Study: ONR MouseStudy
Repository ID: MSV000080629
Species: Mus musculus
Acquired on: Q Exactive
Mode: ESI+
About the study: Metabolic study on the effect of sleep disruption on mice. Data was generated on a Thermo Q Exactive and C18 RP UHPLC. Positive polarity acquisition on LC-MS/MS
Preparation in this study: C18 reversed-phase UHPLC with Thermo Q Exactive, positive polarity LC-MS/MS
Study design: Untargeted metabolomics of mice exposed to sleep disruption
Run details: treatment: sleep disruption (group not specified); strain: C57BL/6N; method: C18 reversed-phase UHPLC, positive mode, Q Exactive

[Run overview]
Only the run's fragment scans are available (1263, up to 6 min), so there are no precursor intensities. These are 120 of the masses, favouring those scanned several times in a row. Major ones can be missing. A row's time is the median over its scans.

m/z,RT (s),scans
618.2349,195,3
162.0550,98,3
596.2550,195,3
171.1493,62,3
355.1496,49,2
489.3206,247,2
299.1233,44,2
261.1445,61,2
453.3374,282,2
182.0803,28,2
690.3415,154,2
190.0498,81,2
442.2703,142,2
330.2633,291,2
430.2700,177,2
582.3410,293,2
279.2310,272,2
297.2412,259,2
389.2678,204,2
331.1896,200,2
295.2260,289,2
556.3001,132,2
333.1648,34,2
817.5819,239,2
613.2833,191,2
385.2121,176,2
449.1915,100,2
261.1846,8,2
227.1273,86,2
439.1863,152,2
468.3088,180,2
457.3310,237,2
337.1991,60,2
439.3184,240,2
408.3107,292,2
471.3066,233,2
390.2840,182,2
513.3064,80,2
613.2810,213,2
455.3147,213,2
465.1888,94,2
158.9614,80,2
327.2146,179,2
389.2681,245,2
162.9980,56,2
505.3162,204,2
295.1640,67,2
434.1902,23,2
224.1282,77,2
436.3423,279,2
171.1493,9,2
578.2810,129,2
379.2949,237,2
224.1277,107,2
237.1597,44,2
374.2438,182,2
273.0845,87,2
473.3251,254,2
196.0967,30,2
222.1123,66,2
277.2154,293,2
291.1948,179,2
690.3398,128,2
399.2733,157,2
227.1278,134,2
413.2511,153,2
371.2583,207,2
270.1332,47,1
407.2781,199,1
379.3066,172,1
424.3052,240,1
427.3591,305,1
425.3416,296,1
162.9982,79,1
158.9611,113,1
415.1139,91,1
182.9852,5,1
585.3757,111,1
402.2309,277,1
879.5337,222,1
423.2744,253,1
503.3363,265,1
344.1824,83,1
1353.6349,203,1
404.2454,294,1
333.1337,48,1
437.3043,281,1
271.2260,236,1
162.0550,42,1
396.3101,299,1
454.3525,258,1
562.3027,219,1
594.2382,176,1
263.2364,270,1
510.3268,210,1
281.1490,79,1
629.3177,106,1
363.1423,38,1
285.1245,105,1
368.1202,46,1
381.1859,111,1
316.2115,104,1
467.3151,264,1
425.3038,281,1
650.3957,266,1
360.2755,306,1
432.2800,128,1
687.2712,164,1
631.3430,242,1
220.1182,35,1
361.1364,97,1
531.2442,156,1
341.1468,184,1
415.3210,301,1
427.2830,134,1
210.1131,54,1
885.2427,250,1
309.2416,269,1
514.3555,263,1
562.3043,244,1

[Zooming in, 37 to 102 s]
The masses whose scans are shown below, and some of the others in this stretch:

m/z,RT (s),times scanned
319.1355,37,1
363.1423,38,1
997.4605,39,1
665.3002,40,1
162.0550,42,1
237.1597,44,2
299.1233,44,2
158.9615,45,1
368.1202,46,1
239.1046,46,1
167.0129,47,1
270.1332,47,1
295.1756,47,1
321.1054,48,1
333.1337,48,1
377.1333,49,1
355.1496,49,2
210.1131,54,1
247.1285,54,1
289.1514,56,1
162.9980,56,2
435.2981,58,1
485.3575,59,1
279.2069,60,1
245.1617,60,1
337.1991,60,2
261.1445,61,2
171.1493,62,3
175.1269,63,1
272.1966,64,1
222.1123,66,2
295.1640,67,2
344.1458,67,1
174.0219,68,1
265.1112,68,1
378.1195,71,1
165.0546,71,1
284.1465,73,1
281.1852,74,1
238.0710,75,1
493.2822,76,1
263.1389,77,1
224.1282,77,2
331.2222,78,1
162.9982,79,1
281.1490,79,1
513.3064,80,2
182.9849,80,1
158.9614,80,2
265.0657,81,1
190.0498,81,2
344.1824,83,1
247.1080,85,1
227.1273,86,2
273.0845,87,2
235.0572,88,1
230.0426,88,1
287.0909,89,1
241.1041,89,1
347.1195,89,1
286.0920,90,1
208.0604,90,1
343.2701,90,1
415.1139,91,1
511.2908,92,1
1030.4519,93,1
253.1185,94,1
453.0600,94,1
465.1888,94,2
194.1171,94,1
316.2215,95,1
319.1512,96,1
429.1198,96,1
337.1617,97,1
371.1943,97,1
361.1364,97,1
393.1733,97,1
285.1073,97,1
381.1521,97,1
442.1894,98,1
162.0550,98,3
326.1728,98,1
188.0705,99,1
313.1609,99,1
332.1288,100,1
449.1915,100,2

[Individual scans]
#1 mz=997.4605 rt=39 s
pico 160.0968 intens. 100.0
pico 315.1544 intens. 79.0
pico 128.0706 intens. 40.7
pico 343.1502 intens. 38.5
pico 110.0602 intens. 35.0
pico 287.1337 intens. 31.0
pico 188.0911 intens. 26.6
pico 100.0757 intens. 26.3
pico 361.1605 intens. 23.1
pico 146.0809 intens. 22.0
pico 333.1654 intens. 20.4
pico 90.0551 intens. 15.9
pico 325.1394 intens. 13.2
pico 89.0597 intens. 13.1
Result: Low-mass fragments fit 146.0809 C6H12NO3+, 90.0551 C3H8NO2+, 89.0597 C4H9O2+. Formula: undetermined. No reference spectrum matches.

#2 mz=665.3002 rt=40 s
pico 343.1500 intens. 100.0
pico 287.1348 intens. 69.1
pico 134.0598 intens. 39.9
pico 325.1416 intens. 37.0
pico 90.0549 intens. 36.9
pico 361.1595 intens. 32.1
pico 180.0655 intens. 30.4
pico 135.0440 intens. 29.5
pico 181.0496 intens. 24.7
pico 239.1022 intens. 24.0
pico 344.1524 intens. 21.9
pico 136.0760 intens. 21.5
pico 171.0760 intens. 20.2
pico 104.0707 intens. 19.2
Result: Low-mass fragments fit 171.0760 C7H11N2O3+, 136.0760 C8H10NO+, 104.0707 C4H10NO2+, 90.0549 C3H8NO2+. Possible markers: 136.0760 (tyrosine immonium). Formula: undetermined. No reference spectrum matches.

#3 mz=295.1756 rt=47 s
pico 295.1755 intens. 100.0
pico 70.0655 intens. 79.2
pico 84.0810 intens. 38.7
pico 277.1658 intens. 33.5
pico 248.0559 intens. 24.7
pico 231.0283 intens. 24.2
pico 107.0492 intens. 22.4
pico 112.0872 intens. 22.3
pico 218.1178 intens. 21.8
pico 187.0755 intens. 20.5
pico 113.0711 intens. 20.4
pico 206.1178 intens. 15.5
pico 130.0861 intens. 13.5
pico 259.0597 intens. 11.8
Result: Losses from the precursor: H2O to 277.1658. Ranked ion formulas (unconfirmed): C14H23N4O3+ 0.74. Top candidate: [M+H]+ of C14H22N4O3. Under C14H23N4O3+: fragment formulas: 277.1658 C14H21N4O2+, 218.1178 C13H16NO2+, 206.1178 C12H16NO2+, 187.0755 C12H11O2+, 130.0861 C6H12NO2+, 113.0711 C5H9N2O+, 112.0872 C5H10N3+, 107.0492 C7H7O+, 84.0810 C5H10N+, 70.0655 C4H8N+. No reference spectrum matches.

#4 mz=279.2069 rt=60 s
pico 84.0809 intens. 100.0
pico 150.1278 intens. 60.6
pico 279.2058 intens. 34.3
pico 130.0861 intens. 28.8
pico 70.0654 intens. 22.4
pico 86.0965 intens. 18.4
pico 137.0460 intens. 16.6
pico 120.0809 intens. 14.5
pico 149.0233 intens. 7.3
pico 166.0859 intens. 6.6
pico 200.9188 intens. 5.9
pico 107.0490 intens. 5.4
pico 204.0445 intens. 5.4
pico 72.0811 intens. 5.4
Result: Composition C16H27N2O2+; not identified further. Class: Carboxylic acids and derivatives.
Peak assignments: 70.0654 = C4H8N+; 72.0811 = C4H10N+; 84.0809 = C5H10N+; 86.0965 = C5H12N+; 107.0490 = C7H7O+; 120.0809 = C8H10N+; 130.0861 = C6H12NO2+; 150.1278 = C10H16N+; 166.0859 = C9H12NO2+; 279.2058 = precursor

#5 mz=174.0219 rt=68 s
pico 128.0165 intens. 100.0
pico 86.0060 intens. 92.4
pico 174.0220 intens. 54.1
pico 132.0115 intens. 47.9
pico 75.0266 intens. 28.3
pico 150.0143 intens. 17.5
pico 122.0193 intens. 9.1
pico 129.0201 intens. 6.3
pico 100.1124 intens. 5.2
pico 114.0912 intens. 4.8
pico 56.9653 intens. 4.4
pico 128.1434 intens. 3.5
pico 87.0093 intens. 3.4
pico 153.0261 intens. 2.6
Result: Ion C6H8NO3S+, likely [M+H]+ of C6H7NO3S; structure open.
Peak assignments: 75.0266 = C3H7S+ loss of C3HNO3; 86.0060 = C3H4NS+ loss of C3H4O3; 128.0165 = C5H6NOS+ loss of CH2O2; 132.0115 = C4H6NO2S+ loss of C2H2O; 174.0220 = precursor
Possible structures for C6H7NO3S [M+H]+ (probability): CC(=O)C1=NC(C(=O)O)CS1 (in silico) (21%); 7-oxo-4-thia-1-azabicyclo[3.2.0]heptane-2-carboxylic acid, O=C(O)C1CSC2CC(=O)N21 (7%); not listed (72%)

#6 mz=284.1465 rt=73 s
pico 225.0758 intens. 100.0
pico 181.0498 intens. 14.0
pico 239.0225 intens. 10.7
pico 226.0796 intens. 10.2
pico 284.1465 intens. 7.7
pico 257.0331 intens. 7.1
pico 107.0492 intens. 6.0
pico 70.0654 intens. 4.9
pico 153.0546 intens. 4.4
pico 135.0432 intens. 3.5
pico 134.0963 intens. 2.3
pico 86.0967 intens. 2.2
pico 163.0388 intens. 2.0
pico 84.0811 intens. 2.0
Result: Ion C14H22NO5+, likely [M]+ of C14H22NO5; structure open.
Peak assignments: 70.0654 = C4H8N+; 107.0492 = C7H7O+; 153.0546 = C8H9O3+; 181.0498 = C9H9O4+; 225.0758 = C11H13O5+ loss of C3H9N; 284.1465 = precursor
Possible structures for C14H22NO5 [M]+ (probability): COc1cc(C(=O)OCC[N+](C)(C)C)cc(OC)c1O (in silico) (21%); not listed (79%)

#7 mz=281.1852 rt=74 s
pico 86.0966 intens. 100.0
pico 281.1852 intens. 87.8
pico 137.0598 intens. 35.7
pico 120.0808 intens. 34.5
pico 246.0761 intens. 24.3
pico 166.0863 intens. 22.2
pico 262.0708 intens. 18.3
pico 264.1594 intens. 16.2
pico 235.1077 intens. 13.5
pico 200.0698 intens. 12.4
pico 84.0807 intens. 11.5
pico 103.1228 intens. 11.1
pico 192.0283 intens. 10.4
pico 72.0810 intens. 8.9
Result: Ion C15H25N2O3+, likely [M+H]+ of C15H24N2O3; structure open.
Peak assignments: 72.0810 = C4H10N+; 84.0807 = C5H10N+; 86.0966 = C5H12N+; 103.1228 = C5H15N2+; 120.0808 = C8H10N+; 137.0598 = C8H9O2+; 166.0863 = C9H12NO2+; 264.1594 = C15H22NO3+ loss of NH3; 281.1852 = precursor
Possible structures for C15H24N2O3 [M+H]+ (probability): COc1cc(CCC(=O)NCCCCCN)ccc1O (in silico) (19%); not listed (81%)

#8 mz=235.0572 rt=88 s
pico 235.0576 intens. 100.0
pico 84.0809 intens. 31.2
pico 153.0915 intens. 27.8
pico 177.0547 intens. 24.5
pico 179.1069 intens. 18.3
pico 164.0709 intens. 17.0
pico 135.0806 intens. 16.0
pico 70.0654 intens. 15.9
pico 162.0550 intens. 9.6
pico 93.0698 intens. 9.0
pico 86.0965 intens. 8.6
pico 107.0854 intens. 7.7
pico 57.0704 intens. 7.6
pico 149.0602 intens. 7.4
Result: Low-mass fragments fit 107.0854 C8H11+, 93.0698 C7H9+, 86.0965 C5H12N+, 57.0704 C4H9+. Possible markers: 86.0965 (leucine or isoleucine immonium). Formula: undetermined. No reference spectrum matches.

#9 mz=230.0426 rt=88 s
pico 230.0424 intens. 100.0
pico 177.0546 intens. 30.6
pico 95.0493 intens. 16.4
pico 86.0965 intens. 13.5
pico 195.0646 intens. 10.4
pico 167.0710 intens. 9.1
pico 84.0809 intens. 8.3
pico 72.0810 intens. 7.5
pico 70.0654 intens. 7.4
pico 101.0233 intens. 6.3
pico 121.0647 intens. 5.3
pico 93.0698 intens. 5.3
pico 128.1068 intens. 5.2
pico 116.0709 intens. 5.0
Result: Tentative composition C10H9NNaO4+. Another ion of the same compound would help confirm this.

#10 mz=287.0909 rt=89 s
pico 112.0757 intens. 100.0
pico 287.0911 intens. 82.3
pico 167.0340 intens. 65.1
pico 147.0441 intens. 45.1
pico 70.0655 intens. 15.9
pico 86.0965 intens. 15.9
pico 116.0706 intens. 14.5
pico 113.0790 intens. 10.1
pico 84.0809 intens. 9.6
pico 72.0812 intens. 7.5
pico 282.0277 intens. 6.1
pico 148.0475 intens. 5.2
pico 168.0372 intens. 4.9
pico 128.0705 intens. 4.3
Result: Low-mass fragments fit 116.0706 C5H10NO2+, 86.0965 C5H12N+, 84.0809 C5H10N+, 72.0812 C4H10N+, 70.0655 C4H8N+. Possible markers: 86.0965 (leucine or isoleucine immonium), 70.0655 (proline immonium). Formula: undetermined. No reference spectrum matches.

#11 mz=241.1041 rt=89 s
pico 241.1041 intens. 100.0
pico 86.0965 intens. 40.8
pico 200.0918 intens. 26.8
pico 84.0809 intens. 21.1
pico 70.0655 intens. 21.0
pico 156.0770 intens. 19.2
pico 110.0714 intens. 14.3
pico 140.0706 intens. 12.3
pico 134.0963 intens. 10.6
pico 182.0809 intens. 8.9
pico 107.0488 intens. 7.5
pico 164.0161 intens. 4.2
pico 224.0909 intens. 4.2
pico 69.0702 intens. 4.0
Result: Low-mass fragments fit 134.0963 C9H12N+, 86.0965 C5H12N+, 84.0809 C5H10N+, 69.0702 C5H9+. Possible markers: 86.0965 (leucine or isoleucine immonium), 84.0809 (lysine or pipecolate immonium). Formula: undetermined. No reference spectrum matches.

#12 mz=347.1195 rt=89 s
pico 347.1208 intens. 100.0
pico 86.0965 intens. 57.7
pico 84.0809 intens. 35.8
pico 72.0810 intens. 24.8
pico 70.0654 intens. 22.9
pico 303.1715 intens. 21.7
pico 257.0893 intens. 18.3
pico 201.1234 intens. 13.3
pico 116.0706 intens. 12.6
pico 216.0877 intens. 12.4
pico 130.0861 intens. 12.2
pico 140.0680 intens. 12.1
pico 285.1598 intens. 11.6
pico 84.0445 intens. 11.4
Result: Low-mass fragments fit 116.0706 C5H10NO2+, 86.0965 C5H12N+, 84.0809 C5H10N+, 84.0445 C4H6NO+, 72.0810 C4H10N+, 70.0654 C4H8N+. Possible markers: 86.0965 (leucine or isoleucine immonium), 84.0809 (lysine or pipecolate immonium), 84.0445 (glutamate or glutamine fragment). Ranked ion formulas (unconfirmed): C12H19N4O8+ 0.08. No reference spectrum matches.

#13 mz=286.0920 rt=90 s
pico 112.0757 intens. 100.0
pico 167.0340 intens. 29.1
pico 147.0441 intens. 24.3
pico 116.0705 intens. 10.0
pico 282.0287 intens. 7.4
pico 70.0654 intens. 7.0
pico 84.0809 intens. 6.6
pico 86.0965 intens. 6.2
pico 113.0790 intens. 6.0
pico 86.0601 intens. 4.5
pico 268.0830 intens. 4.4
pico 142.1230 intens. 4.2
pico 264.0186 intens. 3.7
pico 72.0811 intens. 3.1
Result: Best formula C12H15NO7 as [M+H]+; not identified further.
Peak assignments: 70.0654 = C4H8N+; 84.0809 = C5H10N+; 86.0601 = C4H8NO+; 86.0965 = C5H12N+; 112.0757 = C6H10NO+; 116.0705 = C5H10NO2+; 147.0441 = C9H7O2+; 167.0340 = C8H7O4+; 268.0830 = C12H14NO6+ loss of H2O

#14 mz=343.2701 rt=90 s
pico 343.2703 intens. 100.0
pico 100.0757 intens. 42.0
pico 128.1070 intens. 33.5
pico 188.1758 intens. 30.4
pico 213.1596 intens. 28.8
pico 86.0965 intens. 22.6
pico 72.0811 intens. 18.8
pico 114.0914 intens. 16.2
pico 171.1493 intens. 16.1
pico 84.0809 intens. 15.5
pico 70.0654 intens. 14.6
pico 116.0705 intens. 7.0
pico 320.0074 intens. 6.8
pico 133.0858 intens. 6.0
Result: Ion C17H35N4O3+, likely [M+H]+ of C17H34N4O3; structure open.
Peak assignments: 70.0654 = C4H8N+; 72.0811 = C4H10N+; 84.0809 = C5H10N+; 86.0965 = C5H12N+; 100.0757 = C5H10NO+; 114.0914 = C6H12NO+; 116.0705 = C5H10NO2+; 128.1070 = C7H14NO+; 171.1493 = C9H19N2O+; 188.1758 = C9H22N3O+; 213.1596 = C11H21N2O2+; 343.2703 = precursor

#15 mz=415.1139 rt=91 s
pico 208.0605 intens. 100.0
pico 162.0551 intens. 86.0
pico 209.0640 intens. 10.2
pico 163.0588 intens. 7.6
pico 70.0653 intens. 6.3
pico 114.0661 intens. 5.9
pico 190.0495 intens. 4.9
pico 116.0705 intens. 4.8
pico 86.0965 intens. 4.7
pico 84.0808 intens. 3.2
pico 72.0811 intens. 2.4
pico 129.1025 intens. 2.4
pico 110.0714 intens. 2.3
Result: Tentative composition C20H19N2O8+.
Peak assignments: 70.0653 = C4H8N+; 116.0705 = C5H10NO2+; 162.0551 = C9H8NO2+; 190.0495 = C10H8NO3+; 208.0605 = C10H10NO4+

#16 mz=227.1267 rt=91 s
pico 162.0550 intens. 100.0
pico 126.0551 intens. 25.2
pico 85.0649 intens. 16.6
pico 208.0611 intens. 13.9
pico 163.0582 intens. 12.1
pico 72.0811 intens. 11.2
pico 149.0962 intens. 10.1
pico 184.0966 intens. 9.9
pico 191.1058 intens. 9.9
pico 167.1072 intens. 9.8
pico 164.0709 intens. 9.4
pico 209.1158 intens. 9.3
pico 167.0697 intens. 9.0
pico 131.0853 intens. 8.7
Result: Composition C12H19O4+; not identified further. A better scan would help confirm this. Much of the strong signal is not assigned to this ion.

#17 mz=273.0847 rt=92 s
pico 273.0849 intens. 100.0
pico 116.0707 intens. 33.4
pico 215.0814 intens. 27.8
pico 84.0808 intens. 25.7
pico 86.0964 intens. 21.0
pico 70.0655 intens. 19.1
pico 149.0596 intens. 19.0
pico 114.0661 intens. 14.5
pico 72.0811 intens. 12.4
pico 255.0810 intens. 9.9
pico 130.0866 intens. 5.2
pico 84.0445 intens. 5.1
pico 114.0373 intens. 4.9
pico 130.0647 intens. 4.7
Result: Low-mass fragments fit 130.0866 C6H12NO2+, 130.0647 C9H8N+, 116.0707 C5H10NO2+, 86.0964 C5H12N+, 84.0808 C5H10N+, 84.0445 C4H6NO+, 72.0811 C4H10N+, 70.0655 C4H8N+. Possible markers: 84.0808 (lysine or pipecolate immonium), 84.0445 (glutamate or glutamine fragment), 70.0655 (proline immonium). Formula: undetermined. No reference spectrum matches.

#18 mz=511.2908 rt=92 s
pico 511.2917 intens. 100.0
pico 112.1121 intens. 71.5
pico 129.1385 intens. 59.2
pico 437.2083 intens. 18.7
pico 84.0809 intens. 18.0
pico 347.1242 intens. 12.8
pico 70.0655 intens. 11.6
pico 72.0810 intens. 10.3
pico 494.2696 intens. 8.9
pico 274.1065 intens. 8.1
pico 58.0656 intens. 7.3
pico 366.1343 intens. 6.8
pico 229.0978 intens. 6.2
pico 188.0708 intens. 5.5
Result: Tentative composition C28H39N4O5+.
Peak assignments: 58.0656 = C3H8N+; 70.0655 = C4H8N+; 72.0810 = C4H10N+; 84.0809 = C5H10N+; 112.1121 = C7H14N+; 129.1385 = C7H17N2+; 188.0708 = C11H10NO2+; 229.0978 = C13H13N2O2+; 274.1065 = C15H16NO4+; 366.1343 = C21H20NO5+; 437.2083 = C25H29N2O5+ loss of C3H10N2; 511.2917 = precursor

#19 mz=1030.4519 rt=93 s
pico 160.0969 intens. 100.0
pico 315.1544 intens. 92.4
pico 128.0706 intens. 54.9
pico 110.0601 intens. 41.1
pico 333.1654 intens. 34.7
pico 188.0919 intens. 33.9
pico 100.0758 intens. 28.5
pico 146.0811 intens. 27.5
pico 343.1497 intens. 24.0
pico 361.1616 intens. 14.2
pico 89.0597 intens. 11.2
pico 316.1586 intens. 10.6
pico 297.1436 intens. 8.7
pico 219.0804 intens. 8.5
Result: Low-mass fragments fit 146.0811 C6H12NO3+, 89.0597 C4H9O2+. Formula: undetermined. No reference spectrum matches.

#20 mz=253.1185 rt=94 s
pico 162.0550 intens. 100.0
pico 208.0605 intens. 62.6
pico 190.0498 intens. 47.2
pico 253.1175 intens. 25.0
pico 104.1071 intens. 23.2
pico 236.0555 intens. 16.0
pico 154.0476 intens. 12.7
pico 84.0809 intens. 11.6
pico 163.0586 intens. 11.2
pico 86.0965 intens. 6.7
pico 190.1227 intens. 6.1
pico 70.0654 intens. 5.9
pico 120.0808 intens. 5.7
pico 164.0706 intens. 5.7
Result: Ion C12H17N2O4+, likely [M+NH4]+ of C12H13NO4; structure open.
Peak assignments: 70.0654 = C4H8N+; 84.0809 = C5H10N+; 86.0965 = C5H12N+; 120.0808 = C8H10N+; 162.0550 = C9H8NO2+ loss of C3H9NO2; 164.0706 = C9H10NO2+ loss of C3H7NO2; 190.0498 = C10H8NO3+; 208.0605 = C10H10NO4+ loss of C2H7N; 253.1175 = precursor

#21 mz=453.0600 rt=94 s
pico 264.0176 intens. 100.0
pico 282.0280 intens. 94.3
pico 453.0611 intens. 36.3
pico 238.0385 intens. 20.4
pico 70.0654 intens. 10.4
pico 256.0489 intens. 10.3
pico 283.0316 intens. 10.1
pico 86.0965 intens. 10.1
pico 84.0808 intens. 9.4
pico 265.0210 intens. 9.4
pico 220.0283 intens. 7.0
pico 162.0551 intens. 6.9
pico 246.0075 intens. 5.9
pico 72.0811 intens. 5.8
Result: Low-mass fragments fit 86.0965 C5H12N+, 84.0808 C5H10N+, 72.0811 C4H10N+, 70.0654 C4H8N+. Ranked ion formulas (unconfirmed): C18H17N2O10S+ 0.36. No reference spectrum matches.

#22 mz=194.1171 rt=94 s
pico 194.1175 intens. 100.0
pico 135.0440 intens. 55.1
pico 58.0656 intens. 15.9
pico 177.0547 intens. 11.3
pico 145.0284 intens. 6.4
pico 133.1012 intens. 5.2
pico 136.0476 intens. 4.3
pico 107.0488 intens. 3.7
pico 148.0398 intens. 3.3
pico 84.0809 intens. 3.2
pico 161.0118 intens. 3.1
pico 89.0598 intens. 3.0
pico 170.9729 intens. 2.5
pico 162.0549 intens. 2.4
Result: Tentative composition C11H16NO2+.
Peak assignments: 58.0656 = C3H8N+; 84.0809 = C5H10N+; 107.0488 = C7H7O+ loss of C4H9NO; 133.1012 = C10H13+ loss of CH3NO2; 135.0440 = C8H7O2+ loss of C3H9N; 194.1175 = precursor
Possible structures for C11H16NO2 [M]+ (probability): (4-carboxyphenyl)methyl-trimethylazanium, C[N+](C)(C)Cc1ccc(C(=O)O)cc1 (16%); not listed (84%)

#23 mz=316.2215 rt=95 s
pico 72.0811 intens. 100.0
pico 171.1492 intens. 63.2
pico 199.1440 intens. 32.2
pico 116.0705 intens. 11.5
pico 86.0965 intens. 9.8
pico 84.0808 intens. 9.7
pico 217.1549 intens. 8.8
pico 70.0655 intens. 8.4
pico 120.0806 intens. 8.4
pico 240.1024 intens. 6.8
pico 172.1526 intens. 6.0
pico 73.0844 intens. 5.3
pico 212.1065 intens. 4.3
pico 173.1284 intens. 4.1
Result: Likely CC(C)C(N)C(=O)NC(C(=O)NC(C(=O)O)C(C)C)C(C)C or a close isomer (C15H29N3O4, [M+H]+). Class: Polypeptides.
Peak assignments: 70.0655 = C4H8N+; 72.0811 = C4H10N+; 84.0808 = C5H10N+; 86.0965 = C5H12N+; 116.0705 = C5H10NO2+; 120.0806 = C8H10N+; 171.1492 = C9H19N2O+; 173.1284 = C8H17N2O2+; 199.1440 = C10H19N2O2+; 217.1549 = C10H21N2O3+ loss of C5H9NO

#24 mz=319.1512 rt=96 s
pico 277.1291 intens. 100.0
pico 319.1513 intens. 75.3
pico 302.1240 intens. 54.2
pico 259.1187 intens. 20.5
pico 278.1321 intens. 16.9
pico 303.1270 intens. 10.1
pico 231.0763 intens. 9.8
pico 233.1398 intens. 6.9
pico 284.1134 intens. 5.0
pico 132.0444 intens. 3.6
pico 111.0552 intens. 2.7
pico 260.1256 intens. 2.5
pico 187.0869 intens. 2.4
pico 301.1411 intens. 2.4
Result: Tentative composition C14H19N6O3+.
Peak assignments: 231.0763 = C12H11N2O3+ loss of C2H8N4; 233.1398 = C12H17N4O+ loss of C2H2N2O2; 259.1187 = C13H15N4O2+ loss of CH4N2O; 277.1291 = C13H17N4O3+ loss of CH2N2; 284.1134 = C14H14N5O2+ loss of H2O + NH3; 302.1240 = C14H16N5O3+ loss of NH3; 319.1513 = precursor

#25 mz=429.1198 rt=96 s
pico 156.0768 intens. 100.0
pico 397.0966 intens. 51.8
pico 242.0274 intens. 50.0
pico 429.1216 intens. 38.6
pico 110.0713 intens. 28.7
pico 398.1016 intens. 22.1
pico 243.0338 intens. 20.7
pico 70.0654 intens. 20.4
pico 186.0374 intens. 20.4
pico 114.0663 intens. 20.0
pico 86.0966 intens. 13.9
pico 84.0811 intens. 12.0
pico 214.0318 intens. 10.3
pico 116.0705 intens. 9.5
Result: Low-mass fragments fit 116.0705 C5H10NO2+, 86.0966 C5H12N+, 84.0811 C5H10N+, 70.0654 C4H8N+. Possible markers: 70.0654 (proline immonium). Formula: undetermined. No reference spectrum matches.

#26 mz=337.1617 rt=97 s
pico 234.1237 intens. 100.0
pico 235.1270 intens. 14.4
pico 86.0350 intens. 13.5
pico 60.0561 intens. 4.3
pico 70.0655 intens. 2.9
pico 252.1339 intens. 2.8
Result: Tentative composition C14H21N6O4+. Another ion of the same compound would help confirm this.
Peak assignments: 234.1237 = C12H16N3O2+

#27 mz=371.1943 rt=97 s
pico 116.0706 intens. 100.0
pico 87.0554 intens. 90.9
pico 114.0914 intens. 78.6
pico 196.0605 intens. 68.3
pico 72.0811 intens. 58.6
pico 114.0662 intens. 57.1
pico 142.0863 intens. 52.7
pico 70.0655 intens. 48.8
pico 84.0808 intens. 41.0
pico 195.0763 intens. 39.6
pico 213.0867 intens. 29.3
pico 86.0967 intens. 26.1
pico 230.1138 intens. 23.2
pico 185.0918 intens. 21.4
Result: Ion C16H27N4O6+, likely [M+H]+ of C16H26N4O6; structure open.
Peak assignments: 70.0655 = C4H8N+; 72.0811 = C4H10N+; 84.0808 = C5H10N+; 86.0967 = C5H12N+; 87.0554 = C3H7N2O+; 114.0662 = C4H8N3O+; 114.0914 = C6H12NO+; 116.0706 = C5H10NO2+; 142.0863 = C7H12NO2+; 185.0918 = C8H13N2O3+; 195.0763 = C9H11N2O3+; 196.0605 = C9H10NO4+; 213.0867 = C9H13N2O4+; 230.1138 = C9H16N3O4+
Possible structures for C16H26N4O6 [M+H]+ (probability): CC(=O)NC(C(=O)NC(CC(N)=O)C(=O)N1CCCC1C(=O)O)C(C)C (in silico) (10%); not listed (90%)

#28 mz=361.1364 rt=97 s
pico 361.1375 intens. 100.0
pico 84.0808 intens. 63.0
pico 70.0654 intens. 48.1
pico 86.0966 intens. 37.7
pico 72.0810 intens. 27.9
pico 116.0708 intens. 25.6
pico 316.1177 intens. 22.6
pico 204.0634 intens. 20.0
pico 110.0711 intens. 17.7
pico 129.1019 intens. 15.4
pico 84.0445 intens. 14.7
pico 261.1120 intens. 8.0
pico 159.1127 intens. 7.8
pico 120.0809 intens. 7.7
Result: Low-mass fragments fit 120.0809 C8H10N+, 116.0708 C5H10NO2+, 86.0966 C5H12N+, 84.0808 C5H10N+, 84.0445 C4H6NO+, 72.0810 C4H10N+, 70.0654 C4H8N+. Possible markers: 86.0966 (leucine or isoleucine immonium), 84.0808 (lysine or pipecolate immonium), 84.0445 (glutamate or glutamine fragment). Ranked ion formulas (unconfirmed): C16H22N2NaO6+ 0.11. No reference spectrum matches.

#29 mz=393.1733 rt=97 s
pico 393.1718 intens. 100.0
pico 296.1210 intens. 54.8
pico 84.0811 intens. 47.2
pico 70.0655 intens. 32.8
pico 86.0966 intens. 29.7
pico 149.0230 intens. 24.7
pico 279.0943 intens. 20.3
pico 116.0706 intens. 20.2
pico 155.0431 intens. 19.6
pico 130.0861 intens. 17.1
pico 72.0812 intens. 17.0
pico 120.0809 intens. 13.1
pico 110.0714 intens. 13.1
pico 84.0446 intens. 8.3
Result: Elutes with scan 27, and together they fit one molecule, C16H26N4O6, as [M+H]+ there and [M+Na]+ here. The ion is then C16H26N4NaO6+.
Peak assignments: 70.0655 = C4H8N+; 72.0812 = C4H10N+; 84.0446 = C4H6NO+; 84.0811 = C5H10N+; 86.0966 = C5H12N+; 110.0714 = C5H8N3+; 116.0706 = C5H10NO2+; 120.0809 = C8H10N+; 130.0861 = C6H12NO2+; 149.0230 = C8H5O3+; 155.0431 = C4H8N2NaO3+; 279.0943 = C11H16N2NaO5+; 296.1210 = C11H19N3NaO5+ loss of C5H7NO; 393.1718 = precursor

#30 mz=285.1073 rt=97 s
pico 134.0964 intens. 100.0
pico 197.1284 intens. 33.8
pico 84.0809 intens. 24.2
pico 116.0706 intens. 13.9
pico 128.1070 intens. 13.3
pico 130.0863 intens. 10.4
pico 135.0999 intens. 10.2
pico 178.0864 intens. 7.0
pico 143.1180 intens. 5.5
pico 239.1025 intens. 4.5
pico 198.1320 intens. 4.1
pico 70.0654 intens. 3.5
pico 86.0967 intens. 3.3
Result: Ranked ion formulas (unconfirmed): C12H17N2O6+ 0.89. Top candidate: [M+H]+ of C12H16N2O6. Under C12H17N2O6+: fragments: 239.1025 C11H15N2O4+, 197.1284 C10H17N2O2+, 178.0864 C10H12NO2+, 134.0964 C9H12N+, 130.0863 C6H12NO2+, 128.1070 C7H14NO+, 116.0706 C5H10NO2+, 84.0809 C5H10N+. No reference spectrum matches.

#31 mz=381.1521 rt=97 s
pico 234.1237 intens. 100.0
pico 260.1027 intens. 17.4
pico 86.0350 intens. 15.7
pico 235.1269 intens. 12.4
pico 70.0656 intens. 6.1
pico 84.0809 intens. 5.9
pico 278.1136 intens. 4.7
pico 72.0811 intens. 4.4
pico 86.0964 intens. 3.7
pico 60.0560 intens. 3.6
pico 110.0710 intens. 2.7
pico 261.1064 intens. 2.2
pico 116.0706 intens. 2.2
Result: Low-mass fragments fit 84.0809 C5H10N+, 70.0656 C4H8N+. Formula: undetermined. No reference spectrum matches.

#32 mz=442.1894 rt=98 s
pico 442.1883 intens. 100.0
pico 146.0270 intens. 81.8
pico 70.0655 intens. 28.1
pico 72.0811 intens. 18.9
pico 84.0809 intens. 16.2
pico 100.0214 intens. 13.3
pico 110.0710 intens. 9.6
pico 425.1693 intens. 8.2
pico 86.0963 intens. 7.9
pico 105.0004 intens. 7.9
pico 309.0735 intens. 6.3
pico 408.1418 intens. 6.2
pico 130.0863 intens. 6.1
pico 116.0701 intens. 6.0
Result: Low-mass fragments fit 116.0701 C5H10NO2+, 110.0710 C5H8N3+, 86.0963 C5H12N+, 84.0809 C5H10N+, 72.0811 C4H10N+, 70.0655 C4H8N+. Possible markers: 84.0809 (lysine or pipecolate immonium), 70.0655 (proline immonium). Formula: undetermined. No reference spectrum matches.

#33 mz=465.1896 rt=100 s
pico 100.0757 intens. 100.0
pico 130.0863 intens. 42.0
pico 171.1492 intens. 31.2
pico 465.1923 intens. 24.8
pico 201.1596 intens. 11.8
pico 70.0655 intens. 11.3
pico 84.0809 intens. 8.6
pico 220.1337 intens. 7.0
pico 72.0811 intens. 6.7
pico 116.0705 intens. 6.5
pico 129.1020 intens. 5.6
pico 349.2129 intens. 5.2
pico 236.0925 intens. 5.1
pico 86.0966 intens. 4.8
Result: Low-mass fragments fit 116.0705 C5H10NO2+, 84.0809 C5H10N+, 72.0811 C4H10N+, 70.0655 C4H8N+. Ranked ion formulas (unconfirmed): C21H30N4O6P+ 0.15. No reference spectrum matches.

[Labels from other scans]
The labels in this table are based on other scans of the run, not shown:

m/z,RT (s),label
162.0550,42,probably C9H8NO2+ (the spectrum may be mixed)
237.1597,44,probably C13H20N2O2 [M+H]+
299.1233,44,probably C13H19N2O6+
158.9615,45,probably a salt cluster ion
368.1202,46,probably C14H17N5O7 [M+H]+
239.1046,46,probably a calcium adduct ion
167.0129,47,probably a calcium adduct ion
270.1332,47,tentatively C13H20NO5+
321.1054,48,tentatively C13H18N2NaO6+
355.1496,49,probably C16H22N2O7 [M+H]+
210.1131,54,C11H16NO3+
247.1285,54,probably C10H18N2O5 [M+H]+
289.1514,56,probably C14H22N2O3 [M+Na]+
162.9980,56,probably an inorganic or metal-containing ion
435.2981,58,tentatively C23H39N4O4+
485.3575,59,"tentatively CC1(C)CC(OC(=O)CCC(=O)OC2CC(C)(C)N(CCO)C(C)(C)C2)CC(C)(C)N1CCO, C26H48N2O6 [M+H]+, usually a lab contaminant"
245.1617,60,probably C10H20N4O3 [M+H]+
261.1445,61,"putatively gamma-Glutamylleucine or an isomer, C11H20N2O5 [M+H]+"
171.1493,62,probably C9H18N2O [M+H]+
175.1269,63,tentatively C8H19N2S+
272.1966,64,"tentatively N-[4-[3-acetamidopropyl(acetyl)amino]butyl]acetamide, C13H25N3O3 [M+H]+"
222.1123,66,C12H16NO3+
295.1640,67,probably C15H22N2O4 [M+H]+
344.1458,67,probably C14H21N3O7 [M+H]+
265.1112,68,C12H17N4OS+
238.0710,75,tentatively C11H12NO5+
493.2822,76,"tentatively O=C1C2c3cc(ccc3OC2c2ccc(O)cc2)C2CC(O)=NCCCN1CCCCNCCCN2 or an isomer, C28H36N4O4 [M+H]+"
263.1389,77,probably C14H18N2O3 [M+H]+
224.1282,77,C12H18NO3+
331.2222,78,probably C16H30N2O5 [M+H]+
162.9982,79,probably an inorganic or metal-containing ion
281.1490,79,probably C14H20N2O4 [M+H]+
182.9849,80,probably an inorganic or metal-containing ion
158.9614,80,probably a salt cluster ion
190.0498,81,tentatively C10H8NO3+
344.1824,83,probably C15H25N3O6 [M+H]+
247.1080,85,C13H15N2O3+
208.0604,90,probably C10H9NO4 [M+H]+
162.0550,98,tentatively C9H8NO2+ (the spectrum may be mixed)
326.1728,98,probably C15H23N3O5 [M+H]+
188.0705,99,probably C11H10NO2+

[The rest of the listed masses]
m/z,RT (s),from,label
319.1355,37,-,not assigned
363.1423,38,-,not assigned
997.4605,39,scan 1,not assigned
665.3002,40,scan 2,not assigned
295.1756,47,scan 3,not assigned
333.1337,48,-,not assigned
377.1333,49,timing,probably [M+Na]+ of the molecule that gives 355.1496 (C16H22N2O7)
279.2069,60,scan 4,C16H27N2O2+
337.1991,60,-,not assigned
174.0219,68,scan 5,probably C6H7NO3S [M+H]+
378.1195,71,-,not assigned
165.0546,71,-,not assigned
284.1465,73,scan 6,probably C14H22NO5 [M]+
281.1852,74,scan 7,probably C15H24N2O3 [M+H]+
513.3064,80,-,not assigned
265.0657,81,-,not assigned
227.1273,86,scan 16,probably C12H19O4+ (the spectrum may be mixed)
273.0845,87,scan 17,not assigned
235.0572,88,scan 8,not assigned
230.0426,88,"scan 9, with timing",probably [M+Na]+ of the molecule that gives 208.0604 (C10H9NO4)
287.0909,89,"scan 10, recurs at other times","not assigned (perhaps background, or a peak's tail)"
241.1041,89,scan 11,not assigned
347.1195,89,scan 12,not assigned
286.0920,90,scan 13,probably C12H15NO7 [M+H]+
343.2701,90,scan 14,probably C17H34N4O3 [M+H]+
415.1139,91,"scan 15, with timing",probably [2M+H]+ of the molecule that gives 208.0604 (C10H9NO4)
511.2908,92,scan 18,tentatively C28H39N4O5+
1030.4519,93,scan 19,not assigned
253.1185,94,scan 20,probably C12H13NO4 [M+NH4]+
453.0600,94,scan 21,not assigned
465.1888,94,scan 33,not assigned
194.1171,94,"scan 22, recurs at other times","tentatively C11H16NO2+ (perhaps background, or a peak's tail)"
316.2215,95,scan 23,"likely CC(C)C(N)C(=O)NC(C(=O)NC(C(=O)O)C(C)C)C(C)C or an isomer, C15H29N3O4 [M+H]+"
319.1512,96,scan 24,tentatively C14H19N6O3+
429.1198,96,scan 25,not assigned
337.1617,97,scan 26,tentatively C14H21N6O4+
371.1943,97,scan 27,probably C16H26N4O6 [M+H]+
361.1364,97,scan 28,not assigned
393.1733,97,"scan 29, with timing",probably [M+Na]+ of the molecule that gives 371.1943 (C16H26N4O6)
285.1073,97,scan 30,not assigned
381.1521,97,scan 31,not assigned
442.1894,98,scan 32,not assigned
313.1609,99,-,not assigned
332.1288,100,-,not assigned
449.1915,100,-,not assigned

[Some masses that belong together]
- At 49 s, 2 masses probably come from one molecule, C16H22N2O7: 355.1496 [M+H]+ and 377.1333 [M+Na]+.
- At 90 s, 3 masses probably come from one molecule, C10H9NO4: 208.0604 [M+H]+, 230.0426 [M+Na]+ and 415.1139 [2M+H]+.
- At 97 s, 2 masses probably come from one molecule, C16H26N4O6: 371.1943 [M+H]+ and 393.1733 [M+Na]+.